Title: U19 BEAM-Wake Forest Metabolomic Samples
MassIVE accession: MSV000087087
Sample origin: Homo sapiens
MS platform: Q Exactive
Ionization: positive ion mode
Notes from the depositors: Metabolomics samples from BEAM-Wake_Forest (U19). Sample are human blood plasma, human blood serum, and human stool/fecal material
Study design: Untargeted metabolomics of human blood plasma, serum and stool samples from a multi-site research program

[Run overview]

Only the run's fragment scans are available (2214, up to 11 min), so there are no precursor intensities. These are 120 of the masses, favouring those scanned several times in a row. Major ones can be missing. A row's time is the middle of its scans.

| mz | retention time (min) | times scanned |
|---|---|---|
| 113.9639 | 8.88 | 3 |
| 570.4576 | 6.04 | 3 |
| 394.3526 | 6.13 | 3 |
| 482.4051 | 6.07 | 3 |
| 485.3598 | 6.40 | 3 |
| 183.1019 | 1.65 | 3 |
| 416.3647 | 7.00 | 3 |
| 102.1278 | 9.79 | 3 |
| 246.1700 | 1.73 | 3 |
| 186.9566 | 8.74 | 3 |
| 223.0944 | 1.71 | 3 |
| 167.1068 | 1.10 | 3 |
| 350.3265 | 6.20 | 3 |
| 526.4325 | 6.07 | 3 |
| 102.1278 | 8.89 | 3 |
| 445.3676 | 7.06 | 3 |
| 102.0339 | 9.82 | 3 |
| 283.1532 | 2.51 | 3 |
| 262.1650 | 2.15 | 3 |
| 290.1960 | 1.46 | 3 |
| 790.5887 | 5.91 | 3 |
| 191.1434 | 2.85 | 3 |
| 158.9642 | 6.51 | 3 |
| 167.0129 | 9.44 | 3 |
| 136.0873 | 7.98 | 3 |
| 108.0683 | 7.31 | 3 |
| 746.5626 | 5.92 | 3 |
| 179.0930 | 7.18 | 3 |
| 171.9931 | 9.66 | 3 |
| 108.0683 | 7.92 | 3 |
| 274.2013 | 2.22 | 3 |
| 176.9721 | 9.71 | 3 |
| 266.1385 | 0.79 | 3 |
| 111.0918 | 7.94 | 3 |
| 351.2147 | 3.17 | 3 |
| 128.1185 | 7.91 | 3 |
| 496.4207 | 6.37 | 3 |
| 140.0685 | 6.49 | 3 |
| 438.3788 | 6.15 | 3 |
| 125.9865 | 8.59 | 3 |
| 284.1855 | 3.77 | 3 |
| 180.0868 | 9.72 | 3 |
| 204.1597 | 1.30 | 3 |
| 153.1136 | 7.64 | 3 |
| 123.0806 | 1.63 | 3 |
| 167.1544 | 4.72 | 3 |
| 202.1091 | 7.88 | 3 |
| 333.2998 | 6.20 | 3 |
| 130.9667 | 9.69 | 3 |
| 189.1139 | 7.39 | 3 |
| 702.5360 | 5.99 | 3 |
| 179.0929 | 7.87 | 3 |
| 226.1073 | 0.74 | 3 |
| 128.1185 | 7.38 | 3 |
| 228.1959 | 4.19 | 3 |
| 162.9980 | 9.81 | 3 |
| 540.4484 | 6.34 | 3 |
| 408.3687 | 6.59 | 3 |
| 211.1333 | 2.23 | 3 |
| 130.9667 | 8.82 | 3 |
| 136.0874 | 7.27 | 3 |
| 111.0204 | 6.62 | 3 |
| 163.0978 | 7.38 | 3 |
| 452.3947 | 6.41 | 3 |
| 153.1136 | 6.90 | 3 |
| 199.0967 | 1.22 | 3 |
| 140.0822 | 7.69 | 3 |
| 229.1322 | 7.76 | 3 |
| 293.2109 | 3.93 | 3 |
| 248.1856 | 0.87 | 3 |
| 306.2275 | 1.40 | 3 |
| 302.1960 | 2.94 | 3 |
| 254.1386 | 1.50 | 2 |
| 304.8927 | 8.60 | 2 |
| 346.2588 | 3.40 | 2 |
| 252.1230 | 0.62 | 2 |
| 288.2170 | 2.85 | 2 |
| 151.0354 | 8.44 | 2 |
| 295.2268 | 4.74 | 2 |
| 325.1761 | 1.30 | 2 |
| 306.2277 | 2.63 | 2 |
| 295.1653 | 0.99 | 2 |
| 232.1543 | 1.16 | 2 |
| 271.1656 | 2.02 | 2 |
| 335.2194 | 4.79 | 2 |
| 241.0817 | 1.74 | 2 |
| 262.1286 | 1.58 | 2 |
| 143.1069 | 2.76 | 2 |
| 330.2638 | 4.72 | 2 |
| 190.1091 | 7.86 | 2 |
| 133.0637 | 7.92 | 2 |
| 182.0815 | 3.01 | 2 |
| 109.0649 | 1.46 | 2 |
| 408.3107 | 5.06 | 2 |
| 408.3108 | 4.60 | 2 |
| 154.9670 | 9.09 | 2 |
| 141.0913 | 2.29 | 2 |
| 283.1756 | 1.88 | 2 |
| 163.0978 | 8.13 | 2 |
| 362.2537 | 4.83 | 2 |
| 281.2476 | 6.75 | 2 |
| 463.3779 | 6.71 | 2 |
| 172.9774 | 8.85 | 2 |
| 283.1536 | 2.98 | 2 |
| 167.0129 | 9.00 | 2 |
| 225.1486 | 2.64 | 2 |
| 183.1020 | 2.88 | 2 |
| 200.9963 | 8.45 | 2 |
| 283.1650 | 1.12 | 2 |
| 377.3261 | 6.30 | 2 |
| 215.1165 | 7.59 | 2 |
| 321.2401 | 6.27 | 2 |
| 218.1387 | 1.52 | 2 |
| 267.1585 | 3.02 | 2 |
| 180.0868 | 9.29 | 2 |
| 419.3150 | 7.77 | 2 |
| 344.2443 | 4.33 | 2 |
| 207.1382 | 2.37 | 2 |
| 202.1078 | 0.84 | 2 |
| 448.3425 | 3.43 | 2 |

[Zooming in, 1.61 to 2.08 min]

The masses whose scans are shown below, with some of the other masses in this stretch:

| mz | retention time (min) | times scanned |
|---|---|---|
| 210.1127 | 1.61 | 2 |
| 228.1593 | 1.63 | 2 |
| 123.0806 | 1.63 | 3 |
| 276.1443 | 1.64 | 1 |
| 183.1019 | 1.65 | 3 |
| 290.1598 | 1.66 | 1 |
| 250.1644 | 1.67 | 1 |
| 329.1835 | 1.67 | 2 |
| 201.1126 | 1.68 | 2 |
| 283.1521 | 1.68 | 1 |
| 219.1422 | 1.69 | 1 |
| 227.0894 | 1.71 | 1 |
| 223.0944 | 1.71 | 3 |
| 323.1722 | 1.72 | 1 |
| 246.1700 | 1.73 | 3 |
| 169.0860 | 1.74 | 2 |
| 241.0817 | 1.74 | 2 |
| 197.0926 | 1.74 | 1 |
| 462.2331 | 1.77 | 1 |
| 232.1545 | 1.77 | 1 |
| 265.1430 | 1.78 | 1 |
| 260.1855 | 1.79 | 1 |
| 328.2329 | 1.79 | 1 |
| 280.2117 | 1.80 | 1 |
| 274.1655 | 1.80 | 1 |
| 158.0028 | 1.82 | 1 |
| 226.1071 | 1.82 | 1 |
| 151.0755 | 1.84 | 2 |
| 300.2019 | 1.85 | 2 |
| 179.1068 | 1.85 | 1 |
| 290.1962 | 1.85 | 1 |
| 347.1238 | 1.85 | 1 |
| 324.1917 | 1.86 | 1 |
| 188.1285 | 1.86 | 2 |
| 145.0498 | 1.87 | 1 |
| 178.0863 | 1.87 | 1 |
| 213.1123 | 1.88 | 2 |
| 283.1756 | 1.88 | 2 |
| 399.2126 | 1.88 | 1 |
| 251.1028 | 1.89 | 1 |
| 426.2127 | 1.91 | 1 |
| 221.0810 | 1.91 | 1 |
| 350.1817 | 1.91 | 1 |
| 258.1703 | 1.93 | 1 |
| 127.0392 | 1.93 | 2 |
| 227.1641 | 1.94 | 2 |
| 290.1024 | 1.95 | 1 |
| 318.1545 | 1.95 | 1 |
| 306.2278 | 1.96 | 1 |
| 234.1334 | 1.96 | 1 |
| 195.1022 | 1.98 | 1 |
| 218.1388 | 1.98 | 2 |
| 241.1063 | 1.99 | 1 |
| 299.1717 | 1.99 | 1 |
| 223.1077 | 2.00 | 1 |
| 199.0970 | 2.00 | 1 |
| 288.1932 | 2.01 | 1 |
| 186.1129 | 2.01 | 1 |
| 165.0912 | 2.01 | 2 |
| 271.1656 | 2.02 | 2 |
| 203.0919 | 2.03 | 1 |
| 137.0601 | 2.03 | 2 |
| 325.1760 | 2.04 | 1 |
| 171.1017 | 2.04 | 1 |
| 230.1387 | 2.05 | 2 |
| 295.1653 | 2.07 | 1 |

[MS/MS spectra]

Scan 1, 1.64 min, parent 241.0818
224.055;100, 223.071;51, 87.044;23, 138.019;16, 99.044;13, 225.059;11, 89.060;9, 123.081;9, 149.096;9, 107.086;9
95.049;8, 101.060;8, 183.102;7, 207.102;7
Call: The ion is C10H13N2O5+.
Peaks: 224.055 C10H10NO5+ (NH3 lost); 223.071 C10H11N2O4+ (H2O lost); 138.019 C6H4NO3+; 123.081 C8H11O+; 107.086 C8H11+; 101.060 C5H9O2+; 99.044 C5H7O2+; 95.049 C6H7O+; 89.060 C4H9O2+; 87.044 C4H7O2+

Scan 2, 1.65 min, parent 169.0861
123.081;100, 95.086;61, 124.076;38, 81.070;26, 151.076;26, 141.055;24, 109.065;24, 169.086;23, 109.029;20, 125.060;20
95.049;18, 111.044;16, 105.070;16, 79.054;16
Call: The ion is C9H13O3+.
Peaks: 169.086 C9H13O3+ (precursor); 151.076 C9H11O2+ (H2O lost); 141.055 C7H9O3+ (C2H4 lost); 125.060 C7H9O2+ (C2H4O lost); 123.081 C8H11O+ (CH2O2 lost); 111.044 C6H7O2+ (C3H6O lost); 109.065 C7H9O+ (C2H4O2 lost); 109.029 C6H5O2+ (C3H8O lost); 105.070 C8H9+ (CH2O2 + H2O lost); 95.086 C7H11+ (C2H2O3 lost); 95.049 C6H7O+ (C3H6O2 lost); 81.070 C6H9+ (C3H4O3 lost); 79.054 C6H7+ (C3H6O3 lost)

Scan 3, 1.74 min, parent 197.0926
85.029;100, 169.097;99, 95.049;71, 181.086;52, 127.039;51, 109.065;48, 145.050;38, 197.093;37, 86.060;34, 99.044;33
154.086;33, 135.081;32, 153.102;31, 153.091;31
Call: Level 4: C9H13N2O3+.
Peaks: 197.093 C9H13N2O3+ (precursor); 169.097 C8H13N2O2+ (CO lost); 154.086 C8H12NO2+ (HNCO lost); 153.102 C8H13N2O+ (CO2 lost); 127.039 C6H7O3+ (C3H6N2 lost); 109.065 C7H9O+ (C2H4N2O2 lost); 99.044 C5H7O2+ (C4H6N2O lost); 95.049 C6H7O+; 86.060 C4H8NO+; 85.029 C4H5O2+

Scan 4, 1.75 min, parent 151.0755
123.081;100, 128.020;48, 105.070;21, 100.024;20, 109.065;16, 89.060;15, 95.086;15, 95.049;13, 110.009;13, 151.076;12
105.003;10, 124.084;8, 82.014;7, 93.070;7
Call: The ion is C9H11O2+.
Peaks: 151.076 C9H11O2+ (precursor); 123.081 C8H11O+ (CO lost); 109.065 C7H9O+ (C2H2O lost); 105.070 C8H9+ (CH2O2 lost); 95.086 C7H11+ (C2O2 lost); 95.049 C6H7O+ (C3H4O lost); 93.070 C7H9+ (C2H2O2 lost)

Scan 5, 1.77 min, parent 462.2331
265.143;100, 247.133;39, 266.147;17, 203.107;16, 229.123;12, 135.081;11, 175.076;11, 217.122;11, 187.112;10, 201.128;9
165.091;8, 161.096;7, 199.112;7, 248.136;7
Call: Likely formula C21H32O10 ([M+NH4]+, ion C21H36NO10+). Likely class: Prenol lipids.
Possible structures for C21H32O10 [M+NH4]+ (probability): dihydrophaseic acid 4-O-glucoside, CC(C=CC1(O)C2(C)COC1(C)CC(OC1OC(CO)C(O)C(O)C1O)C2)=CC(=O)O (28%); CC1C2(OC3OC(CO)C(O)C(O)C3O)CC34CC(=O)OC3(CC(O)C4C)C1(C)CO2 (5%); other (67%)
Peaks: 265.143 C15H21O4+; 247.133 C15H19O3+; 229.123 C15H17O2+; 217.122 C14H17O2+; 203.107 C13H15O2+; 201.128 C14H17O+; 199.112 C14H15O+; 187.112 C13H15O+; 175.076 C11H11O2+; 165.091 C10H13O2+; 161.096 C11H13O+; 135.081 C9H11O+

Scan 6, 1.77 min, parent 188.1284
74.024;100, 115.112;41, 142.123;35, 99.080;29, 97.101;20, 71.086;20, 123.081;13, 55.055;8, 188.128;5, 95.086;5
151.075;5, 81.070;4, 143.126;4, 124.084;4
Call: Likely 2-amino-4-oxononanoic acid, CCCCCC(=O)CC(N)C(=O)O (C9H17NO3, [M+H]+). Likely class: Carboxylic acids and derivatives.
Possible structures for C9H17NO3 [M+H]+ (probability): 2-amino-4-oxononanoic acid, CCCCCC(=O)CC(N)C(=O)O (70%); other (30%)
Peaks: 188.128 C9H18NO3+ (precursor); 142.123 C8H16NO+ (CH2O2 lost); 123.081 C8H11O+; 115.112 C7H15O+ (C2H3NO2 lost); 99.080 C6H11O+ (C3H7NO2 lost); 97.101 C7H13+ (C2H5NO3 lost); 95.086 C7H11+ (C2H7NO3 lost); 74.024 C2H4NO2+; 71.086 C5H11+; 55.055 C4H7+

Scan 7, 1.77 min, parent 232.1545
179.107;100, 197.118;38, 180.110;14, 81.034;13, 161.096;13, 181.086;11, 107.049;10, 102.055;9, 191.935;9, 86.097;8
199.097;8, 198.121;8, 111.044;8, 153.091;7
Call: Likely formula C11H18O4 ([M+NH4]+, ion C11H22NO4+).
Peaks: 197.118 C11H17O3+ (H2O + NH3 lost); 179.107 C11H15O2+ (2 H2O + NH3 lost); 161.096 C11H13O+; 153.091 C9H13O2+; 111.044 C6H7O2+; 107.049 C7H7O+; 81.034 C5H5O+

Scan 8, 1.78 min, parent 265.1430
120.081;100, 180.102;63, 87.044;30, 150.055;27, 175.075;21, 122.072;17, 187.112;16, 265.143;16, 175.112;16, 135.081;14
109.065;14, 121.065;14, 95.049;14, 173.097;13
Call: Low-mass fragments fit 135.081 C9H11O+, 122.072 C6H8N3+, 121.065 C8H9O+, 120.081 C8H10N+, 109.065 C7H9O+, 95.049 C6H7O+, 87.044 C4H7O2+. Often a marker: 120.081 (phenylalanine immonium); isomers are possible.

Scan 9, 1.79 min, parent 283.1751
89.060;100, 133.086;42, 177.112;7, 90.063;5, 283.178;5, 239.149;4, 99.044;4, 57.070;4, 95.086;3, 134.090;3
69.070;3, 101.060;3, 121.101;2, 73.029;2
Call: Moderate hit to Hexaethylene glycol, OCCOCCOCCOCCOCCOCCO; C12H26O7 as [M+H]+. The formula is firmer than the structure.
Peaks: 283.178 C12H27O7+ (precursor); 239.149 C10H23O6+ (C2H4O lost); 177.112 C8H17O4+; 133.086 C6H13O3+; 89.060 C4H9O2+

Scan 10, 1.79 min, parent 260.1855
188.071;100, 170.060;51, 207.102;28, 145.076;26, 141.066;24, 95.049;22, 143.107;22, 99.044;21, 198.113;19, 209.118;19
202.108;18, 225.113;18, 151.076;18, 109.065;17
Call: Ion formula probably C13H26NO4+.

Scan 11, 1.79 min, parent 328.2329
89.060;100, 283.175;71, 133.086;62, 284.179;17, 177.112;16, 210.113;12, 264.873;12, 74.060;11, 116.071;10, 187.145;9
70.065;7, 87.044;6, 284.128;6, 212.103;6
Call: Ion formula probably C14H34NO7+.
Possible structures for C14H30O7 [M+NH4]+ (probability): CCOCCOCCOCCOCCOCCOCCO (38%); other (62%)
Peaks: 283.175 C12H27O7+ (C2H7N lost); 177.112 C8H17O4+; 133.086 C6H13O3+; 89.060 C4H9O2+; 87.044 C4H7O2+

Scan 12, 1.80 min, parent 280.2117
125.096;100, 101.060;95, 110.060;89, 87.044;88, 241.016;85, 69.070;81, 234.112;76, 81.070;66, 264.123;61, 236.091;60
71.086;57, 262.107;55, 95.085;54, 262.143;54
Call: Ion formula probably C13H30NO5+. This spectrum alone may not be enough to confirm it.
Peaks: 125.096 C8H13O+; 110.060 C6H8NO+; 101.060 C5H9O2+; 95.085 C7H11+; 87.044 C4H7O2+; 81.070 C6H9+; 71.086 C5H11+; 69.070 C5H9+

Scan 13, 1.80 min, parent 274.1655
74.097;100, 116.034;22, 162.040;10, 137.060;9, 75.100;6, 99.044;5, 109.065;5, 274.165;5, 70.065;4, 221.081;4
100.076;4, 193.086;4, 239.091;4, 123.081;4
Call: The ion is C13H24NO5+.
Peaks: 274.165 C13H24NO5+ (precursor); 193.086 C11H13O3+; 162.040 C5H8NO5+; 137.060 C8H9O2+; 123.081 C8H11O+; 116.034 C4H6NO3+; 109.065 C7H9O+; 100.076 C5H10NO+; 99.044 C5H7O2+; 74.097 C4H12N+; 70.065 C4H8N+

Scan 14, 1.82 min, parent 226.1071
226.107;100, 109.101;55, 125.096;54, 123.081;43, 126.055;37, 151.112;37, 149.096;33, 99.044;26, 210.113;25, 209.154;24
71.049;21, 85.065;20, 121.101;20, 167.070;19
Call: Ion formula probably C11H16NO4+.
Peaks: 226.107 C11H16NO4+ (precursor); 167.070 C9H11O3+ (C2H5NO lost); 151.112 C10H15O+ (CHNO3 lost); 149.096 C10H13O+ (CH3NO3 lost); 126.055 C6H8NO2+; 125.096 C8H13O+; 123.081 C8H11O+; 121.101 C9H13+; 109.101 C8H13+; 99.044 C5H7O2+; 85.065 C5H9O+; 71.049 C4H7O+

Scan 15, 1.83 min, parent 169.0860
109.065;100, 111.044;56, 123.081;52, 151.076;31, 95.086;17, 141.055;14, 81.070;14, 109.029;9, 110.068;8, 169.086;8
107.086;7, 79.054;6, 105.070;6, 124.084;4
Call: The ion is C9H13O3+.
Peaks: 169.086 C9H13O3+ (precursor); 151.076 C9H11O2+ (H2O lost); 141.055 C7H9O3+ (C2H4 lost); 123.081 C8H11O+ (CH2O2 lost); 111.044 C6H7O2+ (C3H6O lost); 109.065 C7H9O+ (C2H4O2 lost); 109.029 C6H5O2+ (C3H8O lost); 107.086 C8H11+ (CH2O3 lost); 105.070 C8H9+ (CH2O2 + H2O lost); 95.086 C7H11+ (C2H2O3 lost); 81.070 C6H9+ (C3H4O3 lost); 79.054 C6H7+ (C3H6O3 lost)

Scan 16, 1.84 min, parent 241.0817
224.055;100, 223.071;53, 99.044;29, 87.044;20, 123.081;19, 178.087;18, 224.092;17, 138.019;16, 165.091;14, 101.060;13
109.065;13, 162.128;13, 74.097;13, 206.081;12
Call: The ion is C10H13N2O5+.
Peaks: 224.055 C10H10NO5+ (NH3 lost); 223.071 C10H11N2O4+ (H2O lost); 138.019 C6H4NO3+; 123.081 C8H11O+; 109.065 C7H9O+; 101.060 C5H9O2+; 99.044 C5H7O2+; 87.044 C4H7O2+

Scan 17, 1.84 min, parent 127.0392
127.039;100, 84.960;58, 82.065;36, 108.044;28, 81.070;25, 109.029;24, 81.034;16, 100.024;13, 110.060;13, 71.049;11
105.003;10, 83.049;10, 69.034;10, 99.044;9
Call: Ion formula probably C6H7O3+. This scan alone may not settle the call. Much of the strong signal is not assigned to this ion.

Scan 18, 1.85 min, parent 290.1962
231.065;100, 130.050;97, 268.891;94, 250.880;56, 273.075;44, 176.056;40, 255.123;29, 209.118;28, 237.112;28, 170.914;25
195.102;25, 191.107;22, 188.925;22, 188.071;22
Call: The ion is C14H28NO5+. This scan alone may not settle the call.

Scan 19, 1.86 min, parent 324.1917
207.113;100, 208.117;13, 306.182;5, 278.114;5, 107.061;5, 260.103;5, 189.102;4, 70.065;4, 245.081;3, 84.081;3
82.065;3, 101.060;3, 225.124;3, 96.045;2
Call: Ion formula probably C16H26N3O4+.
Peaks: 306.182 C16H24N3O3+ (H2O lost); 207.113 C11H15N2O2+; 189.102 C11H13N2O+; 107.061 C6H7N2+

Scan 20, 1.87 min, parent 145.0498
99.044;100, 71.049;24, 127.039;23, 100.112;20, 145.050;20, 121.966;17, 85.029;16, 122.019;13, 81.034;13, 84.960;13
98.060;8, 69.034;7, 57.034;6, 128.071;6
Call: The ion is C6H9O4+.
Peaks: 145.050 C6H9O4+ (precursor); 127.039 C6H7O3+ (H2O lost); 99.044 C5H7O2+ (CH2O2 lost); 85.029 C4H5O2+ (C2H4O2 lost); 81.034 C5H5O+ (CH2O2 + H2O lost); 71.049 C4H7O+ (C2H2O3 lost); 69.034 C4H5O+ (C2H4O3 lost); 57.034 C3H5O+ (C3H4O3 lost)

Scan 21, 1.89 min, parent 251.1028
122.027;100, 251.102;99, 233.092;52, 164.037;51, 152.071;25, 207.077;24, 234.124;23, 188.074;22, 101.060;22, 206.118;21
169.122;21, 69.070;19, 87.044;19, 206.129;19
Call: Likely formula C12H14N2O4 ([M+H]+, ion C12H15N2O4+).
Peaks: 251.102 C12H15N2O4+ (precursor); 233.092 C12H13N2O3+ (H2O lost); 207.077 C10H11N2O3+ (C2H4O lost); 152.071 C8H10NO2+ (C4H5NO2 lost); 101.060 C5H9O2+; 87.044 C4H7O2+; 69.070 C5H9+

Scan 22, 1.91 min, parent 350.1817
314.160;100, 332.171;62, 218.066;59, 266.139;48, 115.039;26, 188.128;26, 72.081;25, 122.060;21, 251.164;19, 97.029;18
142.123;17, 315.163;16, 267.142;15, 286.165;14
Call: Likely formula C15H27NO8 ([M+H]+, ion C15H28NO8+).
Peaks: 332.171 C15H26NO7+ (H2O lost); 314.160 C15H24NO6+ (2 H2O lost); 286.165 C14H24NO5+ (CH2O2 + H2O lost); 266.139 C14H20NO4+; 218.066 C8H12NO6+; 188.128 C9H18NO3+; 142.123 C8H16NO+; 122.060 C7H8NO+; 115.039 C5H7O3+; 97.029 C5H5O2+; 72.081 C4H10N+

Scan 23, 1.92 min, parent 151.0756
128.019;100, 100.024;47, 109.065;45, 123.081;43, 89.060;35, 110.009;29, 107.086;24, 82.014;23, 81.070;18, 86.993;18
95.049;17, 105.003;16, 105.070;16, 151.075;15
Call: The ion is C9H11O2+.

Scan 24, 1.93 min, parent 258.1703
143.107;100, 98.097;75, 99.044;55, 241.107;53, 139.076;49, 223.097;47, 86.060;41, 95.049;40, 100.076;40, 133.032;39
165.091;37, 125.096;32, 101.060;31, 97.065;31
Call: The ion is C13H24NO4+.
Peaks: 165.091 C10H13O2+; 143.107 C8H15O2+; 139.076 C8H11O2+; 125.096 C8H13O+; 101.060 C5H9O2+; 99.044 C5H7O2+; 97.065 C6H9O+; 95.049 C6H7O+

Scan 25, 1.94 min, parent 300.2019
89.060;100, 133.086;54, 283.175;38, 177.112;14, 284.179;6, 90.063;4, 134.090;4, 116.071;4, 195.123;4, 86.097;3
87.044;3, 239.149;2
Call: Comes out with scan 9, and the two masses fit one molecule, C12H26O7, as [M+H]+ there and [M+NH4]+ here. Likely Hexaethylene glycol, OCCOCCOCCOCCOCCOCCO (C12H26O7, [M+NH4]+).
Possible structures for C12H26O7 [M+NH4]+ (probability): Hexaethylene glycol, OCCOCCOCCOCCOCCOCCO (71%); other (29%)
Peaks: 283.175 C12H27O7+ (NH3 lost); 133.086 C6H13O3+; 89.060 C4H9O2+

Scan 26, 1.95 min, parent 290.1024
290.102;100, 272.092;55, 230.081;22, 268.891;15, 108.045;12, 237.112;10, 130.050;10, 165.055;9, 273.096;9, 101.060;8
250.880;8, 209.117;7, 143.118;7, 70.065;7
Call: The ion is C15H16NO5+.
Peaks: 290.102 C15H16NO5+ (precursor); 272.092 C15H14NO4+ (H2O lost); 230.081 C13H12NO3+ (C2H4O2 lost); 165.055 C9H9O3+; 130.050 C5H8NO3+; 108.045 C6H6NO+; 101.060 C5H9O2+; 70.065 C4H8N+

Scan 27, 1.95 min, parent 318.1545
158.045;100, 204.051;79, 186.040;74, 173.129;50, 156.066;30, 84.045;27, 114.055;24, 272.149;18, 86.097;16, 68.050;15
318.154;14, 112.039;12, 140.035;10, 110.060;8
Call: Likely formula C14H23NO7 ([M+H]+, ion C14H24NO7+). Likely class: Carboxylic acids and derivatives.
Peaks: 318.154 C14H24NO7+ (precursor); 272.149 C13H22NO5+ (CH2O2 lost); 204.051 C7H10NO6+; 186.040 C7H8NO5+; 158.045 C6H8NO4+; 156.066 C7H10NO3+; 140.035 C6H6NO3+; 114.055 C5H8NO2+; 112.039 C5H6NO2+; 110.060 C6H8NO+; 86.097 C5H12N+; 84.045 C4H6NO+; 68.050 C4H6N+

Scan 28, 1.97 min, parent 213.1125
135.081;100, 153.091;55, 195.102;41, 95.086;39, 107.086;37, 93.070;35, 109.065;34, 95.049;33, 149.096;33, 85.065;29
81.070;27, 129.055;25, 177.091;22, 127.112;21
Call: Precursor ion composition C11H17O4+; no structure assigned.
Peaks: 195.102 C11H15O3+ (H2O lost); 177.091 C11H13O2+ (2 H2O lost); 153.091 C9H13O2+ (C2H4O2 lost); 149.096 C10H13O+ (CH2O2 + H2O lost); 135.081 C9H11O+ (C2H6O3 lost); 129.055 C6H9O3+ (C5H8O lost); 127.112 C8H15O+ (C3H2O3 lost); 109.065 C7H9O+; 107.086 C8H11+; 95.086 C7H11+; 95.049 C6H7O+; 93.070 C7H9+; 85.065 C5H9O+; 81.070 C6H9+

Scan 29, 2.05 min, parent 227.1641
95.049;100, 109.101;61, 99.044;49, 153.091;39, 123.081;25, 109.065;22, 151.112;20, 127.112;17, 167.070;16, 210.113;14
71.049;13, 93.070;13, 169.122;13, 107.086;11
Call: The ion is C13H23O3+.
Peaks: 169.122 C10H17O2+ (C3H6O lost); 153.091 C9H13O2+ (C4H10O lost); 151.112 C10H15O+ (C3H8O2 lost); 127.112 C8H15O+; 123.081 C8H11O+; 109.101 C8H13+; 109.065 C7H9O+; 107.086 C8H11+; 99.044 C5H7O2+; 95.049 C6H7O+; 93.070 C7H9+; 71.049 C4H7O+

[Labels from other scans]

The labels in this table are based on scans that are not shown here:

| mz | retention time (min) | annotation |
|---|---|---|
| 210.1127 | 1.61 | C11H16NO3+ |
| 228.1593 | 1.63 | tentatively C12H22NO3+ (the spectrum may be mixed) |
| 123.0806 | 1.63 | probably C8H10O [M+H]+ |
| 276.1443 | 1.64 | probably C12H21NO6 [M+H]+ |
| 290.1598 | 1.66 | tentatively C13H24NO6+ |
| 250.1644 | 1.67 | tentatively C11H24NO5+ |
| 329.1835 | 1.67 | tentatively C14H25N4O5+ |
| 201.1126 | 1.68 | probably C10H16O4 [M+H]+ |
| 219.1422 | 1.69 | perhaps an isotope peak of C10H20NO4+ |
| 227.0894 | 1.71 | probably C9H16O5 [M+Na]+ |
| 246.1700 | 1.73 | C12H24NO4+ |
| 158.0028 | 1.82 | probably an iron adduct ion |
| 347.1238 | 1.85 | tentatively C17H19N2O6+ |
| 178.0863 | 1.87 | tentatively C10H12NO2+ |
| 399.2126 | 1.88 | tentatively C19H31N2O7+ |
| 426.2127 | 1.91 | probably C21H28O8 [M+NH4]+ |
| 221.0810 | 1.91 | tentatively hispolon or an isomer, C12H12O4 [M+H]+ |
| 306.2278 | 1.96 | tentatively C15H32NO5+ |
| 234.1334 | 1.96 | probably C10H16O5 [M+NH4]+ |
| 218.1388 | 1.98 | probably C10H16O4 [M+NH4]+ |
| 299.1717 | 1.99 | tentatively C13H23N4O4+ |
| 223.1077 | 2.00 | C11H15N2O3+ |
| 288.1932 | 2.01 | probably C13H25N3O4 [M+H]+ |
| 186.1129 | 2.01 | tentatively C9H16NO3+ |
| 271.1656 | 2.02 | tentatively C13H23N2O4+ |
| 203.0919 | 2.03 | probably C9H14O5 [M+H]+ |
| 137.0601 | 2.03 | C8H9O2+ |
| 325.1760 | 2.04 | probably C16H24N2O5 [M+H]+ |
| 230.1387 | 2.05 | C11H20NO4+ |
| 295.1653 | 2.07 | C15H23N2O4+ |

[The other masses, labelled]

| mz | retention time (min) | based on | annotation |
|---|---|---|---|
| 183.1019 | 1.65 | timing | probably [M+H-H2O]+ of the molecule that gives 201.1126 (C10H16O4) |
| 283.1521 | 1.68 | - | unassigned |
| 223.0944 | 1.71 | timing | probably [M+Na]+ of the molecule that gives 201.1126 (C10H16O4) |
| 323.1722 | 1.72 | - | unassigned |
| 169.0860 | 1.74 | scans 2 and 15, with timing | probably [M+H-2H2O]+ of the molecule that gives 227.0894 (C9H16O5) |
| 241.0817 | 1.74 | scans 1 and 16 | C10H13N2O5+ |
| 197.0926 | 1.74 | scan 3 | C9H13N2O3+ |
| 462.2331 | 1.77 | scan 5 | probably C21H32O10 [M+NH4]+ |
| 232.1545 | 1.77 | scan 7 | probably C11H18O4 [M+NH4]+ |
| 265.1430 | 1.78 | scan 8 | unassigned |
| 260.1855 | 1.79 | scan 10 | tentatively C13H26NO4+ |
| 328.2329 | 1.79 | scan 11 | tentatively C14H34NO7+ |
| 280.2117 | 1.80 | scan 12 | tentatively C13H30NO5+ |
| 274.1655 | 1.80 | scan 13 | C13H24NO5+ |
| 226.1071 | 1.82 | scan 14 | tentatively C11H16NO4+ |
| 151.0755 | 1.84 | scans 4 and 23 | C9H11O2+ |
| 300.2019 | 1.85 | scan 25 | likely Hexaethylene glycol, C12H26O7 [M+NH4]+, usually a lab contaminant |
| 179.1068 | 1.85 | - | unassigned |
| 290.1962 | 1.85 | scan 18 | probably C14H28NO5+ |
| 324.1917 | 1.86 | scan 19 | tentatively C16H26N3O4+ |
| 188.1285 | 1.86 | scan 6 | likely 2-amino-4-oxononanoic acid, C9H17NO3 [M+H]+ |
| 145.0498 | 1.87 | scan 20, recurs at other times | C6H9O4+ (perhaps background, or a peak's tail) |
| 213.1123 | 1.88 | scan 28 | C11H17O4+ |
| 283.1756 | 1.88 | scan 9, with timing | probably [M+H]+ of the molecule that gives 300.2019 (likely Hexaethylene glycol), usually a lab contaminant |
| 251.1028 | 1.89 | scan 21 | probably C12H14N2O4 [M+H]+ |
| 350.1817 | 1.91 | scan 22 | probably C15H27NO8 [M+H]+ |
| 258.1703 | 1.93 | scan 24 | C13H24NO4+ |
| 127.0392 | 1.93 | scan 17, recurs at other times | tentatively C6H7O3+ (the spectrum may be mixed) (perhaps background, or a peak's tail) |
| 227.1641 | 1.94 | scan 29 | C13H23O3+ |
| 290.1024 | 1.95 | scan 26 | C15H16NO5+ |
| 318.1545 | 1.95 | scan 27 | probably C14H23NO7 [M+H]+ |
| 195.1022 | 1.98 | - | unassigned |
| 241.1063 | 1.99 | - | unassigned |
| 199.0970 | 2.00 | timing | probably [M+H-H2O]+ of the molecule that gives 234.1334 (C10H16O5) |
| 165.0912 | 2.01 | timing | probably [M+H-2H2O]+ of the molecule that gives 218.1388 (C10H16O4) |
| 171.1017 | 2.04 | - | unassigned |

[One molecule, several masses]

- At 1.68 min, 3 masses probably come from one molecule, C10H16O4: 201.1126 [M+H]+, 223.0944 [M+Na]+ and 183.1019 [M+H-H2O]+.
- At 1.71 min, 2 masses probably come from one molecule, C9H16O5: 227.0894 [M+Na]+ and 169.0860 [M+H-2H2O]+.
- At 1.85 min, 2 masses probably come from one molecule, likely Hexaethylene glycol (C12H26O7), usually a lab contaminant: 300.2019 [M+NH4]+ and 283.1756 [M+H]+.
- At 1.96 min, 2 masses probably come from one molecule, C10H16O5: 234.1334 [M+NH4]+ and 199.0970 [M+H-H2O]+.
- At 1.98 min, 2 masses probably come from one molecule, C10H16O4: 218.1388 [M+NH4]+ and 165.0912 [M+H-2H2O]+.